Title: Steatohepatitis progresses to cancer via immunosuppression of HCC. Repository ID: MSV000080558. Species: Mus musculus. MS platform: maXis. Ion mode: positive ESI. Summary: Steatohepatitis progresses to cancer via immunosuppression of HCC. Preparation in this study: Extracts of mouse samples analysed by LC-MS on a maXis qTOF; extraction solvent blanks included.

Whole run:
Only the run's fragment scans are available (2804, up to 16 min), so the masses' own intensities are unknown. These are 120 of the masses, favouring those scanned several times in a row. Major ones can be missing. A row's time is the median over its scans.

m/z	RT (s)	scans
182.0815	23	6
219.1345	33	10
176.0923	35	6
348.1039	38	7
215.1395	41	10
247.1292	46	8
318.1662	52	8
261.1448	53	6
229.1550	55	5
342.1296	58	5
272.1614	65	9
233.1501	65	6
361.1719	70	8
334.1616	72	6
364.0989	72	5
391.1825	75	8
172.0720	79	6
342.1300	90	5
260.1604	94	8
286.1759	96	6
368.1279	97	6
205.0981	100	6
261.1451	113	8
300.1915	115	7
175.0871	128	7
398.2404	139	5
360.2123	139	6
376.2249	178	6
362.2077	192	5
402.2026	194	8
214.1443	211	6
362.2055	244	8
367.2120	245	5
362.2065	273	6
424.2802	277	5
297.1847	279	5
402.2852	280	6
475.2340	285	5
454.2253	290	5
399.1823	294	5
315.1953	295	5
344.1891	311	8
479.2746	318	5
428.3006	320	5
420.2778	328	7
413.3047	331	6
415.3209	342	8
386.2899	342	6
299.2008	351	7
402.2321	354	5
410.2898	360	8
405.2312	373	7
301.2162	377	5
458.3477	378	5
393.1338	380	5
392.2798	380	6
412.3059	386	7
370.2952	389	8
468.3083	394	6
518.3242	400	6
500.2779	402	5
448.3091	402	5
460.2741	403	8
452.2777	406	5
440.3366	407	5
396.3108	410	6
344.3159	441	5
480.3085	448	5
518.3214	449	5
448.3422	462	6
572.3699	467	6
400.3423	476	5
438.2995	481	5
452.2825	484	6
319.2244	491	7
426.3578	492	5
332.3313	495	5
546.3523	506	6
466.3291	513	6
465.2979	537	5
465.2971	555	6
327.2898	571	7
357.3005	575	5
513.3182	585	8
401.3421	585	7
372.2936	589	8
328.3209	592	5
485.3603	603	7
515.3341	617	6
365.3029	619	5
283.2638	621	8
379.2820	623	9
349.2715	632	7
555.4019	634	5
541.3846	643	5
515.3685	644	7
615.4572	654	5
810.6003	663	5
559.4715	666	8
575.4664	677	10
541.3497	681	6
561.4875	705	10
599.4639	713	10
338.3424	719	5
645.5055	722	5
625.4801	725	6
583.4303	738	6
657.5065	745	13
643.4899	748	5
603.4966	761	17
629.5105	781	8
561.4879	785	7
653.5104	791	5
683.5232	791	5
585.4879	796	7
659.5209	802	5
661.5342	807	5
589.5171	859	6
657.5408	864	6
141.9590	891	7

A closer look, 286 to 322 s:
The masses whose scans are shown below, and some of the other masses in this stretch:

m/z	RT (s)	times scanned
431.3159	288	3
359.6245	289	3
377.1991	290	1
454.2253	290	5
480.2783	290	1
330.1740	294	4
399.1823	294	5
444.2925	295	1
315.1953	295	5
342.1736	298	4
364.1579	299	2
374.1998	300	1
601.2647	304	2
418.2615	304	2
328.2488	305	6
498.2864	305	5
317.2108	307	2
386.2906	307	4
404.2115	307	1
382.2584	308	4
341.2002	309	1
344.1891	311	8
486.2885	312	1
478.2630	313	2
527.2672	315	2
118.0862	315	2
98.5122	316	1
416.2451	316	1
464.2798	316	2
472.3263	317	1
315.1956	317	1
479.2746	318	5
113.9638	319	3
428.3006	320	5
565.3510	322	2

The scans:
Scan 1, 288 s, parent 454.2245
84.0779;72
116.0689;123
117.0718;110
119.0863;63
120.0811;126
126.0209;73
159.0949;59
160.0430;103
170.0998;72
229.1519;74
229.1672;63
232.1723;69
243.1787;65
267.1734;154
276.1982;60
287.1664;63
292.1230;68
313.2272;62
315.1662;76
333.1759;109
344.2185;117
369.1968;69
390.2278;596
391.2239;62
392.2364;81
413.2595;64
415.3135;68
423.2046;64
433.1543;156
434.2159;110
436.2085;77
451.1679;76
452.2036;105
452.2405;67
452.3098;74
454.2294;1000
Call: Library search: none. No formula scored well. Small ions: 120.0811 C8H10N+, 119.0863 C9H11+. Often a marker: 120.0811 (phenylalanine immonium); isomers are possible.

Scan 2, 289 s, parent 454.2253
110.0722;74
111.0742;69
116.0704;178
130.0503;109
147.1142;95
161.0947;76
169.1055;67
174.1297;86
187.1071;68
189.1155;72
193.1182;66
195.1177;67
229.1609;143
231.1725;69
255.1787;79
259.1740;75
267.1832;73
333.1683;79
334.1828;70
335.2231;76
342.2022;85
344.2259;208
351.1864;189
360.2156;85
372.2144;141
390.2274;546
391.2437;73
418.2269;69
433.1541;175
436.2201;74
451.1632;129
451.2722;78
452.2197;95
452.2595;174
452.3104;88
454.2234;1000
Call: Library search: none. No formula scored well. Small ions: 130.0503 C5H8NO3+, 116.0704 C5H10NO2+.

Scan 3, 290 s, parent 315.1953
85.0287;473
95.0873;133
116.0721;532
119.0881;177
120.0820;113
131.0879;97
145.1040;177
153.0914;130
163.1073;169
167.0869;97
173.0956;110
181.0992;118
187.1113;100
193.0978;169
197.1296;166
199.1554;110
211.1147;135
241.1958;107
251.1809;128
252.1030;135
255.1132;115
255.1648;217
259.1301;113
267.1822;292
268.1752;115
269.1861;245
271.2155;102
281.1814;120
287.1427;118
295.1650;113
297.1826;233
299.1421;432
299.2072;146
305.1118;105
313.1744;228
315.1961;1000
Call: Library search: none. No formula scored well. Precursor loses C2H2O3 to 241.1958. Small ions: 85.0287 C4H5O2+.

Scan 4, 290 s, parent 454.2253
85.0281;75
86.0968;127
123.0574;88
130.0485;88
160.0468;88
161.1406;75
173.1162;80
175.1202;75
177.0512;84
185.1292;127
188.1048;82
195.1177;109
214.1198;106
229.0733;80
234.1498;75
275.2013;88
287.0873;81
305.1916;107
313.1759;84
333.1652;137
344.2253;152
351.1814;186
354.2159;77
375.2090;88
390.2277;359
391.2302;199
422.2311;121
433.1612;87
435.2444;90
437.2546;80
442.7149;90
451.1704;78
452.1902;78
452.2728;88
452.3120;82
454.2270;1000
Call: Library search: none. No formula scored well. Small ions: 161.1406 C6H17N4O+, 86.0968 C5H12N+, 85.0281 C4H5O2+. Often a marker: 86.0968 (leucine or isoleucine immonium); isomers are possible.

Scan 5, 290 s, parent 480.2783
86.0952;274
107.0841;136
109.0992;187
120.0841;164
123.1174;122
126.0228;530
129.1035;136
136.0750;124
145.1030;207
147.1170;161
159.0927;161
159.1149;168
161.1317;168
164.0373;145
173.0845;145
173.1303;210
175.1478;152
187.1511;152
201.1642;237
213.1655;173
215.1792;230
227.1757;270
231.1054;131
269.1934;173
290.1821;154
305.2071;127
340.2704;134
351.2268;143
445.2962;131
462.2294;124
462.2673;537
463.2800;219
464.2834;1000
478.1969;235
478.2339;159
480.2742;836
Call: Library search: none. No formula scored well. Precursor loses H2O to 462.2673. Small ions: 147.1170 C11H15+, 123.1174 C9H15+.

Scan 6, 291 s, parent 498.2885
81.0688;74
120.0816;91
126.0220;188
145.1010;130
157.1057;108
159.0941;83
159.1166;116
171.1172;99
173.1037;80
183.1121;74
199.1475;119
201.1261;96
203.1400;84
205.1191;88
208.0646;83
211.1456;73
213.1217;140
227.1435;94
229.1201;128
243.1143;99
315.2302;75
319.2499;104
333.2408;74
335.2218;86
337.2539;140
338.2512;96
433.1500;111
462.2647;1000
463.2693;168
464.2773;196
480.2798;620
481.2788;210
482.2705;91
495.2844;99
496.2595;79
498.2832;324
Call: Ion formula C26H44NO6S+; adduct and structure open.

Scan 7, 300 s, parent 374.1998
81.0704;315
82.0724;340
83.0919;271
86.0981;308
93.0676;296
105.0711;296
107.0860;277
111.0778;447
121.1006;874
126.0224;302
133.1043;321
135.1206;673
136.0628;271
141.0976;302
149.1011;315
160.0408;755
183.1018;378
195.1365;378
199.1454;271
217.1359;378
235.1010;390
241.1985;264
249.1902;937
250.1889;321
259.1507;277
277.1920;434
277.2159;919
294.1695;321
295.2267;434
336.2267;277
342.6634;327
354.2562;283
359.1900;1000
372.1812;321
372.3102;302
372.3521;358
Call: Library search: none. No formula scored well. Small ions: 121.1006 C9H13+, 107.0860 C8H11+, 81.0704 C6H9+.

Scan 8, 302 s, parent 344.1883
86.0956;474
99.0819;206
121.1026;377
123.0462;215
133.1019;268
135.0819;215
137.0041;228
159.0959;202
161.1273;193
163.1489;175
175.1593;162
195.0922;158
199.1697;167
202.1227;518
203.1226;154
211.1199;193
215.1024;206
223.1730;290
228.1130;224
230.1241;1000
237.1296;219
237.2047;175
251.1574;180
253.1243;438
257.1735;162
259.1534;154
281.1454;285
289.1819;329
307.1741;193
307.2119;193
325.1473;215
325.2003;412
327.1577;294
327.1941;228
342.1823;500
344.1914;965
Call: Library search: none. No formula scored well. Precursor loses C3H9NO2 to 253.1243. Small ions: 163.1489 C12H19+, 133.1019 C10H13+.

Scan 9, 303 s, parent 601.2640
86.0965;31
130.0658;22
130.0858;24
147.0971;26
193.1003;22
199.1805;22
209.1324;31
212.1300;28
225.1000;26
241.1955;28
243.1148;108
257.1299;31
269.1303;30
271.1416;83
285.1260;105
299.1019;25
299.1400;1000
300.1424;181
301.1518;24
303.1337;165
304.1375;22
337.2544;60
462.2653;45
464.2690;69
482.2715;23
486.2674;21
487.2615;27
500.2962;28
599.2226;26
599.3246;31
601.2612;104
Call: Likely formula C33H36N4O7 ([M+H]+, ion C33H37N4O7+). Estimated probability 0.90.
Fragment ions: 285.1260 C19H15N3+•; 299.1400 C17H19N2O3+; 303.1337 C16H19N2O4+; 464.2690 C31H34N3O+; 601.2612 C33H37N4O7+ (precursor)

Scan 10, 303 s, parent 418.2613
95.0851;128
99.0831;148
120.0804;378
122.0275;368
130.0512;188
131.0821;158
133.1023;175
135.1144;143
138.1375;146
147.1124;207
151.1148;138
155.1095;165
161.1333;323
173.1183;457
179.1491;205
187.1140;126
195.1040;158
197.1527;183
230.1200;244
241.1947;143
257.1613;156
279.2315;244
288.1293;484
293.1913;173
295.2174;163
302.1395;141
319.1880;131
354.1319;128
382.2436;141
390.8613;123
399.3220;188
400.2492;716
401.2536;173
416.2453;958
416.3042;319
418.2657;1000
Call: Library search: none. No formula scored well. Small ions: 161.1333 C12H17+, 147.1124 C6H15N2O2+, 120.0804 C8H10N+, 95.0851 C7H11+. Often a marker: 120.0804 (phenylalanine immonium); isomers are possible.

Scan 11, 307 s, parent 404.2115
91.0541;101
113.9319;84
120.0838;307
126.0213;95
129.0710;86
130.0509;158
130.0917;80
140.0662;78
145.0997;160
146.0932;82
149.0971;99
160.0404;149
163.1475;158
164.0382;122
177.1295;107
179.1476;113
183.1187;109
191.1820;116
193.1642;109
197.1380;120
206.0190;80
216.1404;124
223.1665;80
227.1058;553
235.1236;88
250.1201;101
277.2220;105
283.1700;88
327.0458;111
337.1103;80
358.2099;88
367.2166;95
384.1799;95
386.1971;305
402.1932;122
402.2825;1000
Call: Tentative composition C19H34NO6S+. A better scan would help confirm this.

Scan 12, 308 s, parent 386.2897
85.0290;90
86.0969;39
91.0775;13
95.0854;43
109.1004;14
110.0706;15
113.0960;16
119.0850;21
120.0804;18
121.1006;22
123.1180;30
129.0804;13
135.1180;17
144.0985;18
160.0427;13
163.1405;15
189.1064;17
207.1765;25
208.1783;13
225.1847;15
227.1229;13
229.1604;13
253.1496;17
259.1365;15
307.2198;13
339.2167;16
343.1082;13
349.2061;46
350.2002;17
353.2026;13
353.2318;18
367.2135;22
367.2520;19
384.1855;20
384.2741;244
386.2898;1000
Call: Ion formula C21H40NO5+; adduct and structure open.

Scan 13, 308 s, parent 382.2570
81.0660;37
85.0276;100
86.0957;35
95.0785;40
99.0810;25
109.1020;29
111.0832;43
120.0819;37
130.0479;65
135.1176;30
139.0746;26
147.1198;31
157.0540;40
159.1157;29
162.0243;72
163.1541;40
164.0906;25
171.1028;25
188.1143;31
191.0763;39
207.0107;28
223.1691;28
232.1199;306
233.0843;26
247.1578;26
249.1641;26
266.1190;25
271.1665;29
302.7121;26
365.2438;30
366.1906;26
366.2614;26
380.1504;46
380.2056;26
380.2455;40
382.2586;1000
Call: Tentative composition C21H36NO5+. A better scan would help confirm this.

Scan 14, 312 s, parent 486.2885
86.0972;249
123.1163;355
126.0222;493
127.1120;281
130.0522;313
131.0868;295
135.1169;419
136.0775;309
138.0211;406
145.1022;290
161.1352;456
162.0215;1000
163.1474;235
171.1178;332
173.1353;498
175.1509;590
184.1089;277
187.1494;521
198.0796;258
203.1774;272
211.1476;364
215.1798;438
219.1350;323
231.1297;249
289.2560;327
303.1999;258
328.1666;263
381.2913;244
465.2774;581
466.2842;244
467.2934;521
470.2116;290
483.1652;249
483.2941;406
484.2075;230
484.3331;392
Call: Tentative composition C25H44NO6S+. Estimated probability 0.58.
Candidates for C25H43NO6S [M+H]+, with the chance of each: CC(CCC(=O)NCS(=O)(=O)O)C1CCC2C3C(O)CC4CC(O)CCC4(C)C3CCC12C (18%); not listed (82%)
Fragment ions: 86.0972 C5H12N+; 123.1163 C9H15+; 126.0222 C2H8NO3S+; 127.1120 C8H15O+; 135.1169 C10H15+; 138.0211 C3H8NO3S+; 145.1022 C11H13+; 161.1352 C9H21S+; 162.0215 C5H8NO3S+; 163.1474 C12H19+; 171.1178 C13H15+; 173.1353 C10H21S+; 175.1509 C10H23S+; 198.0796 C6H16NO4S+; 211.1476 C16H19+; 215.1798 C16H23+; 289.2560 C17H37OS+; 303.1999 C16H31O3S+

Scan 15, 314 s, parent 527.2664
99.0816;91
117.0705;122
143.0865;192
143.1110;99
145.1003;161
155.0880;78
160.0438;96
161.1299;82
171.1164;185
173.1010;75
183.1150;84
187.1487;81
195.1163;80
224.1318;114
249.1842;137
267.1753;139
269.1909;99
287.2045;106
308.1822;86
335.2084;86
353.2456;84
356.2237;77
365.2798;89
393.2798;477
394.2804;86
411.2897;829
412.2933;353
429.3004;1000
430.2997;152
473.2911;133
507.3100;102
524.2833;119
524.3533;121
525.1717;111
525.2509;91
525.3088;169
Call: Tentative composition C27H43O8S+.

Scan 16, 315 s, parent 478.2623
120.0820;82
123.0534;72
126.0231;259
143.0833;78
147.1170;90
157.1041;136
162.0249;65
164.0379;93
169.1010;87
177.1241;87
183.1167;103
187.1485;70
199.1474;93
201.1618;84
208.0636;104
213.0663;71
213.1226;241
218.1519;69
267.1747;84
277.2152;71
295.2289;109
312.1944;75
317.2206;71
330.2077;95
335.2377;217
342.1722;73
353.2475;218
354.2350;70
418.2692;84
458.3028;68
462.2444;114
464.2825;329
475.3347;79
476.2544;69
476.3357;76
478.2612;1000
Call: Ion formula C26H40NO5S+; adduct and structure open. Estimated probability 0.93. Class: Steroids and steroid derivatives. A better scan would help confirm this.
Fragment ions: 147.1170 C11H15+; 157.1041 C9H17S+; 164.0379 C5H10NO3S+; 169.1010 C13H13+; 183.1167 C14H15+; 187.1485 C14H19+; 199.1474 C15H19+; 208.0636 C7H14NO4S+; 267.1747 C19H23O+; 277.2152 C18H29O2+; 295.2289 C21H29N+•; 312.1944 C17H28O5+•; 330.2077 C20H28NO3+; 335.2377 C24H31O+; 342.1722 C17H28NO4S+; 353.2475 C24H33O2+; 462.2444 C26H38O5S+•; 478.2612 C26H40NO5S+ (precursor)

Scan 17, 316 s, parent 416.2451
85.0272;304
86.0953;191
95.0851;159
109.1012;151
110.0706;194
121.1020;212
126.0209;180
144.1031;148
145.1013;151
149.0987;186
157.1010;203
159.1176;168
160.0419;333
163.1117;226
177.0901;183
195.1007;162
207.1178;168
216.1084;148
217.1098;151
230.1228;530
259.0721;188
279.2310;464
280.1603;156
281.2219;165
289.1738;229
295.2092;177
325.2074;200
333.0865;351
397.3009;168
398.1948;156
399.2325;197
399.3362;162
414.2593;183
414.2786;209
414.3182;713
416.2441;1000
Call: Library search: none. No formula scored well. Small ions: 159.1176 C12H15+, 157.1010 C12H13+, 145.1013 C11H13+, 121.1020 C9H13+, 110.0706 C5H8N3+, 109.1012 C8H13+, 95.0851 C7H11+. Often a marker: 110.0706 (histidine immonium); isomers are possible.

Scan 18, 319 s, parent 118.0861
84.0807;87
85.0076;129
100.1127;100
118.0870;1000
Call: Ion formula C5H12NO2+; adduct and structure open.

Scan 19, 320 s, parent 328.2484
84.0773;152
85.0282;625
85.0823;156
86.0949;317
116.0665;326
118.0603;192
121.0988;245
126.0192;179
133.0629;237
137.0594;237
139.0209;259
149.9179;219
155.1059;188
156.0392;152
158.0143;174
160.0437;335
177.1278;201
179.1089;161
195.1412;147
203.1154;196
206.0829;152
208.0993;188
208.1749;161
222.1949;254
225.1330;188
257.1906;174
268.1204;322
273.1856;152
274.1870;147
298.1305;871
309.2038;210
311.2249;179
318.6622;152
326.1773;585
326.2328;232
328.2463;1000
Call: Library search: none. No formula scored well. Small ions: 126.0192 C5H4NO3+, 85.0282 C4H5O2+.

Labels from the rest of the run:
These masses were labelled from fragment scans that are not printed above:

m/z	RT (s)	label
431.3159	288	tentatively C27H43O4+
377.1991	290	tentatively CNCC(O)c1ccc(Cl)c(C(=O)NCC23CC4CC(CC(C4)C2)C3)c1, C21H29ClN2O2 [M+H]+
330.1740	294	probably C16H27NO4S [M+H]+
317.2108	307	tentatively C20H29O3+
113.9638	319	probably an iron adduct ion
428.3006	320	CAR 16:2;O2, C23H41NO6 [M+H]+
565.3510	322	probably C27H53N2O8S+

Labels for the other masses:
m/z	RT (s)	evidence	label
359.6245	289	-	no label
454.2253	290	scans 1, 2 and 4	no label
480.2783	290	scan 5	no label
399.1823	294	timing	probably [M+Na]+ of the molecule that gives 377.1991 (C21H29ClN2O2)
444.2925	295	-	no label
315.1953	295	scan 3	no label
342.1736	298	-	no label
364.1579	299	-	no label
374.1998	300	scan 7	no label
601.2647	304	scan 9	probably C33H36N4O7 [M+H]+
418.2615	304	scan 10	no label
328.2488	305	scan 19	no label
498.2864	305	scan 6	probably C26H44NO6S+
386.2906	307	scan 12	probably C21H40NO5+
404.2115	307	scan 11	tentatively C19H34NO6S+
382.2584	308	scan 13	tentatively C21H36NO5+
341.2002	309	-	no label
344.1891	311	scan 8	no label
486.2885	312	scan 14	tentatively C25H44NO6S+
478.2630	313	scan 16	probably C26H40NO5S+
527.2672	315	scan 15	tentatively C27H43O8S+
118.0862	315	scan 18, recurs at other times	probably C5H12NO2+ (perhaps background, or a peak's tail)
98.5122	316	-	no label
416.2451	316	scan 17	no label
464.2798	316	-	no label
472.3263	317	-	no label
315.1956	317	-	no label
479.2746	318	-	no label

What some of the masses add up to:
- At 290 s, 2 masses probably come from one molecule, tentatively CNCC(O)c1ccc(Cl)c(C(=O)NCC23CC4CC(CC(C4)C2)C3)c1 (C21H29ClN2O2): 377.1991 [M+H]+ and 399.1823 [M+Na]+.